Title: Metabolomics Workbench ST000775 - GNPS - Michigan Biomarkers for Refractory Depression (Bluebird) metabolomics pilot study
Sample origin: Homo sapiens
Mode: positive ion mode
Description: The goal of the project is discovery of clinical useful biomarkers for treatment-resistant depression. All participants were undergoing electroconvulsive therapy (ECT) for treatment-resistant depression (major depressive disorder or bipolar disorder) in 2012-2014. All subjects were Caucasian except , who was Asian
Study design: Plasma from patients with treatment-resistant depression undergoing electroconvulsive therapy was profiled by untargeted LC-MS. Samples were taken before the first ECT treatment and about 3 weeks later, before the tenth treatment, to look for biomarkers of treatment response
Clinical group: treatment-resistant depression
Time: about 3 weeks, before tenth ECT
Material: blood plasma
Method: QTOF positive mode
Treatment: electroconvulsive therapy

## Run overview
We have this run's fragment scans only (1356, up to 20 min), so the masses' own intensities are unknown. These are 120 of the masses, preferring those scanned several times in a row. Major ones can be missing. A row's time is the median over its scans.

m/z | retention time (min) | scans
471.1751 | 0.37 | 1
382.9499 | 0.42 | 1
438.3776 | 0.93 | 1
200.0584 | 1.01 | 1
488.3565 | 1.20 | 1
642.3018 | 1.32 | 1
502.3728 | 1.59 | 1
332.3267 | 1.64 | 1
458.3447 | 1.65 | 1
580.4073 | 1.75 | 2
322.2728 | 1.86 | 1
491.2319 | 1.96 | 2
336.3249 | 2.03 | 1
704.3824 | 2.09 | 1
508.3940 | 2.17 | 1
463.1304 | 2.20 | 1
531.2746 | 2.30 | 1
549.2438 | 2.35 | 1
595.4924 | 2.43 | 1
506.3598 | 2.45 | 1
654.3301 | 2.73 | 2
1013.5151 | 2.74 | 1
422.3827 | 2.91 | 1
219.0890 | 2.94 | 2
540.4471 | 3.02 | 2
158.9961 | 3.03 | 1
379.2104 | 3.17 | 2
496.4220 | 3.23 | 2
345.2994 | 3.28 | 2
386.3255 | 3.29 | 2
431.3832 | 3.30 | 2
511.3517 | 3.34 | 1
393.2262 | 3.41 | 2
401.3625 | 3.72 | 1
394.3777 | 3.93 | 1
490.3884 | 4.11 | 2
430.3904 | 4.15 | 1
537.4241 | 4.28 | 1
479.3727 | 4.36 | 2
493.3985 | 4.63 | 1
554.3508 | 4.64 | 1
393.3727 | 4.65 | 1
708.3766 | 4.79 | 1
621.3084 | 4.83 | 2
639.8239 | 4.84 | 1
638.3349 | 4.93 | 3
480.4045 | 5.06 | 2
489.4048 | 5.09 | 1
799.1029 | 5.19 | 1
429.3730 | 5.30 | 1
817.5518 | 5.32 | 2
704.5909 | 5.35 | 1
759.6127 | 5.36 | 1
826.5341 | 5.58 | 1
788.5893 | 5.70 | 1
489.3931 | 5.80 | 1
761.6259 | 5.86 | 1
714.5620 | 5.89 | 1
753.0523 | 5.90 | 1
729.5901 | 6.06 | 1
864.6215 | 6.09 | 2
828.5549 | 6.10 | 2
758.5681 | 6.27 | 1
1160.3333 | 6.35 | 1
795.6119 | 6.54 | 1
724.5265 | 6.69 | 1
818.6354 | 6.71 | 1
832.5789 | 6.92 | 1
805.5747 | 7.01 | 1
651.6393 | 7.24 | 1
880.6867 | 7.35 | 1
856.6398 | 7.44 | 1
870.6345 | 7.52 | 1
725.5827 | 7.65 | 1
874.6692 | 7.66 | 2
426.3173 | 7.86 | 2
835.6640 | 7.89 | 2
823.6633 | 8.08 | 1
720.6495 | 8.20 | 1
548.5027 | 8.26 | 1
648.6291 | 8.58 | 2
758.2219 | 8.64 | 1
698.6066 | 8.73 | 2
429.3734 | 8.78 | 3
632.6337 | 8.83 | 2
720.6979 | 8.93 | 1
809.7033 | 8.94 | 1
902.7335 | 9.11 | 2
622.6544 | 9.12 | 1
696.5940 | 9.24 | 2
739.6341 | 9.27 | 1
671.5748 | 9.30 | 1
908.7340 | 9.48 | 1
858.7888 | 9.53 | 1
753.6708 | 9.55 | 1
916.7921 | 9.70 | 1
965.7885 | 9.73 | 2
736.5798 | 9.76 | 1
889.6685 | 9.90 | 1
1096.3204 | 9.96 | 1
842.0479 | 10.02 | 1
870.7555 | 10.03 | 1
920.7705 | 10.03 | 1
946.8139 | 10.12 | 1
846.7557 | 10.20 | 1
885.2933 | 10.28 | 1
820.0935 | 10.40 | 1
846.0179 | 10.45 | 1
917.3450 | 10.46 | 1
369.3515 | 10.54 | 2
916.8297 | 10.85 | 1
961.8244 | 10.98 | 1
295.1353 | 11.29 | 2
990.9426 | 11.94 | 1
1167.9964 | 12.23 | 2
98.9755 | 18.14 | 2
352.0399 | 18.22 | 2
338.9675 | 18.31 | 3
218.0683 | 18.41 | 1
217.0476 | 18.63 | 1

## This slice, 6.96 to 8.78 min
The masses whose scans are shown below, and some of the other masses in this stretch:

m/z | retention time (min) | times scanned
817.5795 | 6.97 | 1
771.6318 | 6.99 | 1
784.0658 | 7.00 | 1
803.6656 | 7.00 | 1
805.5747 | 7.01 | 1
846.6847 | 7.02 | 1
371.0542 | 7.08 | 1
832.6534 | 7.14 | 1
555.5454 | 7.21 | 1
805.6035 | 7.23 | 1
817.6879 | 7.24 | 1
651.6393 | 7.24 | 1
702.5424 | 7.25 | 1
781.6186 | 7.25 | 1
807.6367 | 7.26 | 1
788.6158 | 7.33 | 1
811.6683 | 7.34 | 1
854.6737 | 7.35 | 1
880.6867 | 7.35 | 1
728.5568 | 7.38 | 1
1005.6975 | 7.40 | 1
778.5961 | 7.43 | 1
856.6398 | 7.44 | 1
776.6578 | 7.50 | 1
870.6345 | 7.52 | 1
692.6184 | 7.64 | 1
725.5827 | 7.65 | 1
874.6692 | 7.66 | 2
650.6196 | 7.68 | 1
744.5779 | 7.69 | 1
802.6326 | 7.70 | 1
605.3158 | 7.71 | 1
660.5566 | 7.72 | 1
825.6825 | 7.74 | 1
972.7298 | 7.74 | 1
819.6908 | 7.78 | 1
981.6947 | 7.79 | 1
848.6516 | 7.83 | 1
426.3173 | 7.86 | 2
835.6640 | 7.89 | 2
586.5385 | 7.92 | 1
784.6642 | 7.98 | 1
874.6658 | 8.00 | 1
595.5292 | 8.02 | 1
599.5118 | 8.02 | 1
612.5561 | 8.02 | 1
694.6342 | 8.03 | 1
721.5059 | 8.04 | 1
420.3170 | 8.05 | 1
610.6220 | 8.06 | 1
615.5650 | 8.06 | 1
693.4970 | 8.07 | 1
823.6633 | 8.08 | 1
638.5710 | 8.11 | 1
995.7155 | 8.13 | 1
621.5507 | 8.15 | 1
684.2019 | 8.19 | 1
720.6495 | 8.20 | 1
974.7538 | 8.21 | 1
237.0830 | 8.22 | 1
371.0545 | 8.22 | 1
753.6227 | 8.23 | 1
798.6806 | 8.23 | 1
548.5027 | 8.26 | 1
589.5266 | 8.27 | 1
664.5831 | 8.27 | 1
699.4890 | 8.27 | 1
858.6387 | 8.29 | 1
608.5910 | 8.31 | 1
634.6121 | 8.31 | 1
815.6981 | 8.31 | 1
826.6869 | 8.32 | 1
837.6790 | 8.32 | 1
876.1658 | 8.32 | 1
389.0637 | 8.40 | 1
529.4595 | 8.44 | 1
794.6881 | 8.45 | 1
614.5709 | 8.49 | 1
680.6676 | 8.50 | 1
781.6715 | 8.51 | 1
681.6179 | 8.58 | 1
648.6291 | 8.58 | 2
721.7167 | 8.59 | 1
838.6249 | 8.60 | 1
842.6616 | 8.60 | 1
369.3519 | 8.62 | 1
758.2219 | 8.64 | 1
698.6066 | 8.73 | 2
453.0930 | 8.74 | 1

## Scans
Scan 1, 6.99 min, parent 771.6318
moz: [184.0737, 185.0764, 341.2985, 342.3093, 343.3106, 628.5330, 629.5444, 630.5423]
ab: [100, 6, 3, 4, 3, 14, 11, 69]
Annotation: Tentatively the lipid SM 39:2;O2 (C44H87N2O6P, [M+H]+). (p = 0.56).
Peak formulas, by exact mass: 184.0737: C5H15NO4P+

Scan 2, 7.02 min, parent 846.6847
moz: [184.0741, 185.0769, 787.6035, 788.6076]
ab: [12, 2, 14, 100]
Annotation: Tentative composition C48H95NO8P+. What was isolated is the M+2 isotope of that ion.

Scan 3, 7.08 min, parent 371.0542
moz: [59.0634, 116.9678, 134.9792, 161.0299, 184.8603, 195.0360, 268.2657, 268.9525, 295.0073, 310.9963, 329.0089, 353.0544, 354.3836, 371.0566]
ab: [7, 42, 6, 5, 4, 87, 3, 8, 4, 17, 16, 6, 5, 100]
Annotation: Reads as metal adduct ion. (p = 0.78)

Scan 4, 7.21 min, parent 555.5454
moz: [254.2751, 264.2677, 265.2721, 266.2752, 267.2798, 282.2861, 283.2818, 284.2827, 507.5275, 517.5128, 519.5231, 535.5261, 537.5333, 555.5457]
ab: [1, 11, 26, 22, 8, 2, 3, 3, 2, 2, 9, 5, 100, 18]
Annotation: Candidate ion formulas, none certain: C34H71N2O3+, score 0.95. If right, neutral C34H70N2O3, [M+H]+. Assuming C34H71N2O3+: assigned ions: 537.5333 C34H69N2O2+, 519.5231 C34H67N2O+, 264.2677 C18H34N+.

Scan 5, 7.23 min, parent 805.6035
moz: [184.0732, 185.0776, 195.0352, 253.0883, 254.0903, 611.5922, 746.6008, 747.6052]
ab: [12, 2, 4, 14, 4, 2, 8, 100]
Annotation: Tentative composition C48H86O7P+. This ion alone may not settle the call. (p = 0.53).
Peak formulas, by exact mass: 747.6052: C46H84O5P+ (loss of C2H2O2) | 253.0883: C16H13O3+

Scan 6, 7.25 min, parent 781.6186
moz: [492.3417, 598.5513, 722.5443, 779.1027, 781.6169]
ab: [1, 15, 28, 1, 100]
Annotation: C43H87N2NaO6P+; most likely C43H87N2O6P as [M+Na]+. No structure assigned. (p = 0.98). Class: Sphingolipids.
Peak formulas, by exact mass: 781.6169: precursor | 722.5443: C40H78NNaO6P+ (loss of C3H9N)

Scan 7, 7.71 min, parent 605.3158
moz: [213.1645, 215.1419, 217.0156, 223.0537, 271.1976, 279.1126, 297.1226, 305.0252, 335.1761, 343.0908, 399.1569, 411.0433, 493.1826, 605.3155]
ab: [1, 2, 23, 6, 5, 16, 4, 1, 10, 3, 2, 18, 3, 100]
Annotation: Tentative composition C33H51O6P2+. The call may need more than this one scan.

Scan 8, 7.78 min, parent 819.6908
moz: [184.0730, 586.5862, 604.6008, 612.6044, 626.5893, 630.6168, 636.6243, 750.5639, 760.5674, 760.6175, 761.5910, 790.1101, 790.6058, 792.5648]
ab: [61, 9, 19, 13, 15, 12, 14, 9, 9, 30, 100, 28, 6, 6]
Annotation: Tentative composition C46H96N2O7P+.

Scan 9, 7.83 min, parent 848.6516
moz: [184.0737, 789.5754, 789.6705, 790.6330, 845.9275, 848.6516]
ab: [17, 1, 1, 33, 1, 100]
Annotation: Tentative composition C50H91NO7P+. This scan alone may not settle the call.

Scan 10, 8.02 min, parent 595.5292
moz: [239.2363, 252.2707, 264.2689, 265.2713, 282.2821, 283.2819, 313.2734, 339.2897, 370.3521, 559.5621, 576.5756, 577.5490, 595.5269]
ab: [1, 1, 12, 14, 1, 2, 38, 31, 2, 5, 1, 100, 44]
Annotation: The ion is C37H71O5+. Much of the strong signal is not assigned to this ion.

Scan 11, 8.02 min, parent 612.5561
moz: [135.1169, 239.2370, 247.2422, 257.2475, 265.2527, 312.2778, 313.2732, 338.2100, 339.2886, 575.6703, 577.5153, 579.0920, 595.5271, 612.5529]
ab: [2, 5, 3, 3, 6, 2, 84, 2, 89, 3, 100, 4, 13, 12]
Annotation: Lipid: DG 16:0_18:1 (C37H70O5, [M+NH4]+).
Peak formulas, by exact mass: 612.5529: precursor | 595.5271: C37H71O5+ (loss of NH3) | 339.2886: C21H39O3+ | 313.2732: C19H37O3+ | 265.2527: C18H33O+ | 239.2370: C16H31O+

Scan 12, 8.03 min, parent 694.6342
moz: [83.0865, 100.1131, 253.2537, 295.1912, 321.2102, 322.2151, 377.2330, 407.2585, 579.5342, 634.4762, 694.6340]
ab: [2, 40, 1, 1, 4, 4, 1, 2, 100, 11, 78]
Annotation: Tentative composition C43H84NO5+. (p = 0.70).
Peak formulas, by exact mass: 694.6340: precursor | 579.5342: C37H71O4+ | 100.1131: C6H14N+

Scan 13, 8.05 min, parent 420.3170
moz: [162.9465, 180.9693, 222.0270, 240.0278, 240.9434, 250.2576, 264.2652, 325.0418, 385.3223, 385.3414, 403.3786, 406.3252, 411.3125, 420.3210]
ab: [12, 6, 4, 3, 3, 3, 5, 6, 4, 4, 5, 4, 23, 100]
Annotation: No confident match or formula.

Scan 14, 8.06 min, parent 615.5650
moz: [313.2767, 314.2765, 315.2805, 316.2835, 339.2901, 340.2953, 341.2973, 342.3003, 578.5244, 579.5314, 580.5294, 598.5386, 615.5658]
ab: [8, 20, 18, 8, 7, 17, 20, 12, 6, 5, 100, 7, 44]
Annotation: Precursor loses H2O + NH3 to 580.5294. Candidate ion formulas, none certain: C36H75N2O5+, score 0.81. Assuming C36H75N2O5+: fragments: 598.5386 C36H72NO5+, 580.5294 C36H70NO4+, 342.3003 C20H40NO3+, 315.2805 C21H35N2+.

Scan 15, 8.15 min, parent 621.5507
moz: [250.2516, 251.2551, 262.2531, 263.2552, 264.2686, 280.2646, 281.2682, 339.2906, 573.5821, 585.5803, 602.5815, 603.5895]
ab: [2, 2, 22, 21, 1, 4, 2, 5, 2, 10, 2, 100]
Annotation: Tentative composition C39H73O5+. Much of the strong signal is not assigned to this ion.

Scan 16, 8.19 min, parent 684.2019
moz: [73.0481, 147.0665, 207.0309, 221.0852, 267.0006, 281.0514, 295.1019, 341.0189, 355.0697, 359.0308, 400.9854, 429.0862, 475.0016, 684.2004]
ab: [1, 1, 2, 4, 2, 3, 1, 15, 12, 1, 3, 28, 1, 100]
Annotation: Reads as siloxane background ion. (p = 0.95)

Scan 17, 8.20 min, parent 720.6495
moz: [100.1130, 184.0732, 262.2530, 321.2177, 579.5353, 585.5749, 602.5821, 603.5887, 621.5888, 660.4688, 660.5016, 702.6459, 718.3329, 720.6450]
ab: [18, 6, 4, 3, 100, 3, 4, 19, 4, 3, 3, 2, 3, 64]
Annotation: Tentative composition C45H86NO5+. This scan alone may not settle the call. (p = 0.77).
Peak formulas, by exact mass: 720.6450: precursor | 603.5887: C44H75+ | 579.5353: C37H71O4+ | 262.2530: C18H32N+ | 100.1130: C6H14N+
Candidates for C45H85NO5 [M+H]+, with the chance of each: CCCCCCCCC=CCCCCCCCC(=O)OCC(COCCN(CC)CC)OC(=O)CCCCCCCC=CCCCCCCCC (18%) | not listed (82%)

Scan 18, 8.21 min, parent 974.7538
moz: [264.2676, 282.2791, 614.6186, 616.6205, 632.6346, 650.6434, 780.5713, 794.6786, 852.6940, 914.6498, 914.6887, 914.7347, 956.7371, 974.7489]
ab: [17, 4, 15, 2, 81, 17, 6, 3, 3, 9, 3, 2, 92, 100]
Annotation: C54H104NO13+; most likely C54H103NO13 as [M+H]+. No structure assigned. (p = 0.98). Class: Sphingolipids.
Peak formulas, by exact mass: 974.7489: precursor | 956.7371: C54H102NO12+ (loss of H2O) | 650.6434: C42H84NO3+ | 632.6346: C42H82NO2+ | 264.2676: C18H34N+

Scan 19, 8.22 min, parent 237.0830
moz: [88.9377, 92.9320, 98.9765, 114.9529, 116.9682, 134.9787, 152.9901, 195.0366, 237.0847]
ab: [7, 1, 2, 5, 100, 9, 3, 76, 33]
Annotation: Reads as inorganic or metal-containing ion. (p = 0.93)

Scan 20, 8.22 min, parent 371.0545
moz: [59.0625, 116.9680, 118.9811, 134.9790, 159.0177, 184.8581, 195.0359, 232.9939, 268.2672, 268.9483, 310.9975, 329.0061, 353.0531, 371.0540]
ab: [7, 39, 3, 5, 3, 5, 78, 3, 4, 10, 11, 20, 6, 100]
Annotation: Reads as metal adduct ion. (p = 0.78)

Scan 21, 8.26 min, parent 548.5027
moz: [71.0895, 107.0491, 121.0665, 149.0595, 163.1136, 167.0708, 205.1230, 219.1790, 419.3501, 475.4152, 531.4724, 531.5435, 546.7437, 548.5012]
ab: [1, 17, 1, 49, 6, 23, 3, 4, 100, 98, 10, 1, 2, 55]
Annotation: [M+NH4]+ of C35H62O3; probably Irganox 1076, CCCCCCCCCCCCCCCCCCOC(=O)CCc1cc(C(C)(C)C)c(O)c(C(C)(C)C)c1 or a near isomer. (p = 0.77). Class: Fatty Acyls.
Peak formulas, by exact mass: 548.5012: precursor | 475.4152: C31H55O3+ (loss of C4H11N) | 419.3501: C27H47O3+ | 167.0708: C9H11O3+ | 149.0595: C9H9O2+ | 107.0491: C7H7O+

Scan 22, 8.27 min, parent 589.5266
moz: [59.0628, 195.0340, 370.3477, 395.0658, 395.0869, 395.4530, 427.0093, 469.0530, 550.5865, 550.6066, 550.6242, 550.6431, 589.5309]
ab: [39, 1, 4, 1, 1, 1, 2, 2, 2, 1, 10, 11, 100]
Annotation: Tentative composition C37H69N2O3+. This ion alone may not settle the call.

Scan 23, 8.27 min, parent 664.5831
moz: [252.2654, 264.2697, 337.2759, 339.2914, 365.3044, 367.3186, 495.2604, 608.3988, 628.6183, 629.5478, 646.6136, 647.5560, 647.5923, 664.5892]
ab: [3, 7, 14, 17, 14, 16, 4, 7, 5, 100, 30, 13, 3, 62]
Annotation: C41H78NO5+; most likely C41H74O5 as [M+NH4]+. No structure assigned. This scan alone may not settle the call. (p = 0.72).
Peak formulas, by exact mass: 664.5892: precursor | 629.5478: C41H73O4+ (loss of H2O + NH3) | 365.3044: C23H41O3+ | 339.2914: C21H39O3+ | 337.2759: C21H37O3+ | 264.2697: C18H34N+

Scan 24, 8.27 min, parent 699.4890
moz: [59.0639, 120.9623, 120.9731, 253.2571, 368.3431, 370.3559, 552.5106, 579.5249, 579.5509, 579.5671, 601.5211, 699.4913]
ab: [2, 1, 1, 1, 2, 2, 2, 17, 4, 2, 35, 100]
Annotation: Probably PA 34:0, C37H73O8P, as [M+Na]+. (p = 0.80).
Peak formulas, by exact mass: 699.4913: precursor | 601.5211: C37H70NaO4+ (loss of H3PO4)

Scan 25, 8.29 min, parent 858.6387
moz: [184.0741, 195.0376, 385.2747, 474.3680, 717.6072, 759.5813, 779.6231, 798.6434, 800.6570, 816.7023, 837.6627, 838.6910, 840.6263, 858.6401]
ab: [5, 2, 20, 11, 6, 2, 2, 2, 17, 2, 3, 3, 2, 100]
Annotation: Tentative composition C51H89NO7P+. (p = 0.67).
Peak formulas, by exact mass: 858.6401: precursor | 840.6263: C51H87NO6P+ (loss of H2O) | 474.3680: C30H50O4+• | 184.0741: C5H15NO4P+

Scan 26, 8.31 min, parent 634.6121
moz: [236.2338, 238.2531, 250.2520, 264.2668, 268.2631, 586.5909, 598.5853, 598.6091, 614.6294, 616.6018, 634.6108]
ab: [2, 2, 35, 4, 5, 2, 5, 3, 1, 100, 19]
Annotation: C41H80NO3+; most likely C41H79NO3 as [M+H]+. No structure assigned. (p = 0.99). Class: Sphingolipids.
Peak formulas, by exact mass: 634.6108: precursor | 616.6018: C41H78NO2+ (loss of H2O) | 268.2631: C17H34NO+ | 250.2520: C17H32N+

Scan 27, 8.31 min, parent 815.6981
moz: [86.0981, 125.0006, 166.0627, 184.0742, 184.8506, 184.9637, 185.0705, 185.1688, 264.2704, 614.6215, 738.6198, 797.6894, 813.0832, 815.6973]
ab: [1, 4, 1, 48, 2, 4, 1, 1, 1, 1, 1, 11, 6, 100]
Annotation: sphingomyelin; SM 42:1;O2; C47H95N2O6P; [M+H]+. Sum composition; the individual chains are not resolved.
Peak formulas, by exact mass: 815.6973: precursor | 797.6894: C47H94N2O5P+ (loss of H2O) | 184.0742: C5H15NO4P+ | 125.0006: C2H6O4P+

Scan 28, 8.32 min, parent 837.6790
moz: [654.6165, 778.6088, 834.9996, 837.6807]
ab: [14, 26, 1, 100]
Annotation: Appears at about the same time as scan 27, and the two masses fit one molecule, C47H95N2O6P, as [M+H]+ there and [M+Na]+ here. Probably SM 42:1;O2, C47H95N2O6P, as [M+Na]+. (p = 0.84).
Peak formulas, by exact mass: 837.6807: precursor | 778.6088: C44H86NNaO6P+ (loss of C3H9N)

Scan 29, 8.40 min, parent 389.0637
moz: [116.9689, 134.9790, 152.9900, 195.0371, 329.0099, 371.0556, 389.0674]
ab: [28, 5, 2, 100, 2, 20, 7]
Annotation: Possibly a dimer of the ion at 195.0371. Precursor loses H2O to 371.0556.

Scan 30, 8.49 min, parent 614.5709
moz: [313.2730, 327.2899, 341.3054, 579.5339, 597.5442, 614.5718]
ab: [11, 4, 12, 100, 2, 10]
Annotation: Tentative composition C37H76NO5+.
Peak formulas, by exact mass: 614.5718: precursor | 579.5339: C37H71O4+ (loss of H2O + NH3) | 341.3054: C21H41O3+ | 313.2730: C19H37O3+

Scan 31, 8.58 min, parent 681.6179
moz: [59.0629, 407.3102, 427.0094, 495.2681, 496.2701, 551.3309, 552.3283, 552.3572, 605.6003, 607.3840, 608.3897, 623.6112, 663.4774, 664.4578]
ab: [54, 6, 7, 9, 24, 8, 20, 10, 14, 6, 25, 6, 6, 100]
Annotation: Tentative composition C41H81N2O5+. This ion alone may not settle the call.

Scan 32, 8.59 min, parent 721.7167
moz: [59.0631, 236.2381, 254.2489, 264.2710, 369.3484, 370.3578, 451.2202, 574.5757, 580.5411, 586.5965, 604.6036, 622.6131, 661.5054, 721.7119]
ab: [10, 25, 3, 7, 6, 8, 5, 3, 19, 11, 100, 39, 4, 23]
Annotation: Candidate ion formulas, none certain: C46H93N2O3+, score 0.28.

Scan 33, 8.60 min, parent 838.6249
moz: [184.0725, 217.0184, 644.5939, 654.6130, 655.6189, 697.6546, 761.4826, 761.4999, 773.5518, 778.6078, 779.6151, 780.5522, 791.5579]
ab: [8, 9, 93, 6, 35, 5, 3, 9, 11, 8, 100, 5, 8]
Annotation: Tentatively the lipid PC 38:1 (C46H90NO8P, [M+Na]+). This ion alone may not settle the call. (p = 0.65).
Peak formulas, by exact mass: 780.5522: C42H80NNaO8P+ (loss of C4H10) | 778.6078: C44H86NNaO6P+ (loss of C2H4O2) | 655.6189: C41H84O3P+

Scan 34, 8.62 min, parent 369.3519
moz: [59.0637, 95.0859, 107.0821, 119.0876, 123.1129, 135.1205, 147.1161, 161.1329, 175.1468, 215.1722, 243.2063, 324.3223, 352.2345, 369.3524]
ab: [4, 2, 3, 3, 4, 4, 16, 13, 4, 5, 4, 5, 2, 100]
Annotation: The ion is C27H45+. Possibly formed in the source.

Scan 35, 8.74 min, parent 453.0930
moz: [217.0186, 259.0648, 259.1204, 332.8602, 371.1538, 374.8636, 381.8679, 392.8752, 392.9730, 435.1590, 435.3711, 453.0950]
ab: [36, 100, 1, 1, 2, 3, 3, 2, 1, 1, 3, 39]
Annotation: Candidate ion formulas, none certain: C17H22N2NaO9S+, score 0.13.

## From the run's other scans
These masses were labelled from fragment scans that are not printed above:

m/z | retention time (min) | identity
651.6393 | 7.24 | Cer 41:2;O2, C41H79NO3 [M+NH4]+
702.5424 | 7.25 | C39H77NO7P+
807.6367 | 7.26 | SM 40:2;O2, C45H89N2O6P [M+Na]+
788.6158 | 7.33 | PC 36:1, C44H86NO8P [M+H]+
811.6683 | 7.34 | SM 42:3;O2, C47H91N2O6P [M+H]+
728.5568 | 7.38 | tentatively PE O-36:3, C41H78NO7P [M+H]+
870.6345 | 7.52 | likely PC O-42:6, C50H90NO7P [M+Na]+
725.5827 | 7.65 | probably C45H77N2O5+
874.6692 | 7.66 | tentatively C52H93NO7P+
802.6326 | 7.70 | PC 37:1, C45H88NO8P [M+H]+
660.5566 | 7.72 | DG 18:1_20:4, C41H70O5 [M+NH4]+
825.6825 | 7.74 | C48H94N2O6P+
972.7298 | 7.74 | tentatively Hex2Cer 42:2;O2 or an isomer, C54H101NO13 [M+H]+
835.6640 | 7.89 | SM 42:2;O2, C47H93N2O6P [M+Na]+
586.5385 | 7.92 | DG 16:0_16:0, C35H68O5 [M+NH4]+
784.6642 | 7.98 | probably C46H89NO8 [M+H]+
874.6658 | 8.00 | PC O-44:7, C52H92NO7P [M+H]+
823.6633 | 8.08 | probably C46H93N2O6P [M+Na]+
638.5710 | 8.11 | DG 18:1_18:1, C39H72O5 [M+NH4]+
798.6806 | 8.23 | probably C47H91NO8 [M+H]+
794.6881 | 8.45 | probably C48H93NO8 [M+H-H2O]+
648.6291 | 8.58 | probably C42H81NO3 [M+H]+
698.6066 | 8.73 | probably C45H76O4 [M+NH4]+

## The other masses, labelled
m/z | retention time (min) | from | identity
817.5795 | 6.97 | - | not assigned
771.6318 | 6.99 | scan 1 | tentatively SM 39:2;O2, C44H87N2O6P [M+H]+
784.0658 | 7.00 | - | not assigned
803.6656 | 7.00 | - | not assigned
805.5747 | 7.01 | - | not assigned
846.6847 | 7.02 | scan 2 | perhaps an isotope peak of C48H95NO8P+
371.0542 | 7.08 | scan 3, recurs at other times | probably a metal adduct ion (perhaps background, or a peak's tail)
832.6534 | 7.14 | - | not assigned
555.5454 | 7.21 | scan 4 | not assigned
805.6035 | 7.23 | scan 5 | tentatively C48H86O7P+
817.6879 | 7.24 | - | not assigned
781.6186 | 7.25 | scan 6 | probably C43H87N2O6P [M+Na]+
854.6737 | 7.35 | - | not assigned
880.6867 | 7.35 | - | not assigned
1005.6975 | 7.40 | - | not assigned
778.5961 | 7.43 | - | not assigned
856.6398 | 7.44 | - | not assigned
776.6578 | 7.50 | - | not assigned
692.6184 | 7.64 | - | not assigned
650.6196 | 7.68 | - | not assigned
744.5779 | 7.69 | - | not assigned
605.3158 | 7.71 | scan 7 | tentatively C33H51O6P2+
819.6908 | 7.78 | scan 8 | tentatively C46H96N2O7P+
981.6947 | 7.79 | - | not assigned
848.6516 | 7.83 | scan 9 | tentatively C50H91NO7P+
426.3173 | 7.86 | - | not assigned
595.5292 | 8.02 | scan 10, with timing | probably [M+H]+ of the molecule that gives 612.5561 (DG 16:0_18:1)
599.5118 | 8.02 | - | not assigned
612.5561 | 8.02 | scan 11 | DG 16:0_18:1, C37H70O5 [M+NH4]+
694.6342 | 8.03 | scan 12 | tentatively C43H84NO5+
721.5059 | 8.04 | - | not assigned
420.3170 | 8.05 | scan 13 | not assigned
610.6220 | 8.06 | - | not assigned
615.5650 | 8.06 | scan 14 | not assigned
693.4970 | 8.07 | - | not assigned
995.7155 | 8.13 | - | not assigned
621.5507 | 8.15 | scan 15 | tentatively C39H73O5+ (the spectrum may be mixed)
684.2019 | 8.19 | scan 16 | probably a siloxane background ion
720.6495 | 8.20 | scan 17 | tentatively C45H86NO5+
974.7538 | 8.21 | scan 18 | probably C54H103NO13 [M+H]+
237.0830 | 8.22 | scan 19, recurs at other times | probably an inorganic or metal-containing ion (perhaps background, or a peak's tail)
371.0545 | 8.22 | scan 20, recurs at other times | probably a metal adduct ion (perhaps background, or a peak's tail)
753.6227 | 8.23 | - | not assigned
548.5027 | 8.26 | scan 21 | likely Irganox 1076 or an isomer, C35H62O3 [M+NH4]+, usually a lab contaminant
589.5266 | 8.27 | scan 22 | tentatively C37H69N2O3+
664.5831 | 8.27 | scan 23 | probably C41H74O5 [M+NH4]+
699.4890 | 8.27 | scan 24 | likely PA 34:0, C37H73O8P [M+Na]+
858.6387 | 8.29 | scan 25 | tentatively C51H89NO7P+
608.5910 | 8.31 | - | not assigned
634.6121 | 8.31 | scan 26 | probably C41H79NO3 [M+H]+
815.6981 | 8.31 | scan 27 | SM 42:1;O2, C47H95N2O6P [M+H]+
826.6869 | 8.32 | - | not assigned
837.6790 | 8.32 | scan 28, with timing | probably [M+Na]+ of the molecule that gives 815.6981 (SM 42:1;O2)
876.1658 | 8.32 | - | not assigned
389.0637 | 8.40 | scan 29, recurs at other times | not assigned (perhaps background, or a peak's tail)
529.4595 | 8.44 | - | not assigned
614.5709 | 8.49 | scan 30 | tentatively C37H76NO5+
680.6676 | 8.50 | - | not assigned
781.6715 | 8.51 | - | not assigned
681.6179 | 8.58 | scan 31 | tentatively C41H81N2O5+
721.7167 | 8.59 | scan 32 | not assigned
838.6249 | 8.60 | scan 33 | tentatively PC 38:1, C46H90NO8P [M+Na]+
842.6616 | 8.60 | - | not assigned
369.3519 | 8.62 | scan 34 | probably C27H45+
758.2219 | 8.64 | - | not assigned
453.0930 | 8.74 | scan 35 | not assigned

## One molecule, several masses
- At 8.02 min, 2 masses probably come from one molecule, DG 16:0_18:1 (C37H70O5): 612.5561 [M+NH4]+ and 595.5292 [M+H]+.
- At 8.31 min, 2 masses probably come from one molecule, SM 42:1;O2 (C47H95N2O6P): 815.6981 [M+H]+ and 837.6790 [M+Na]+.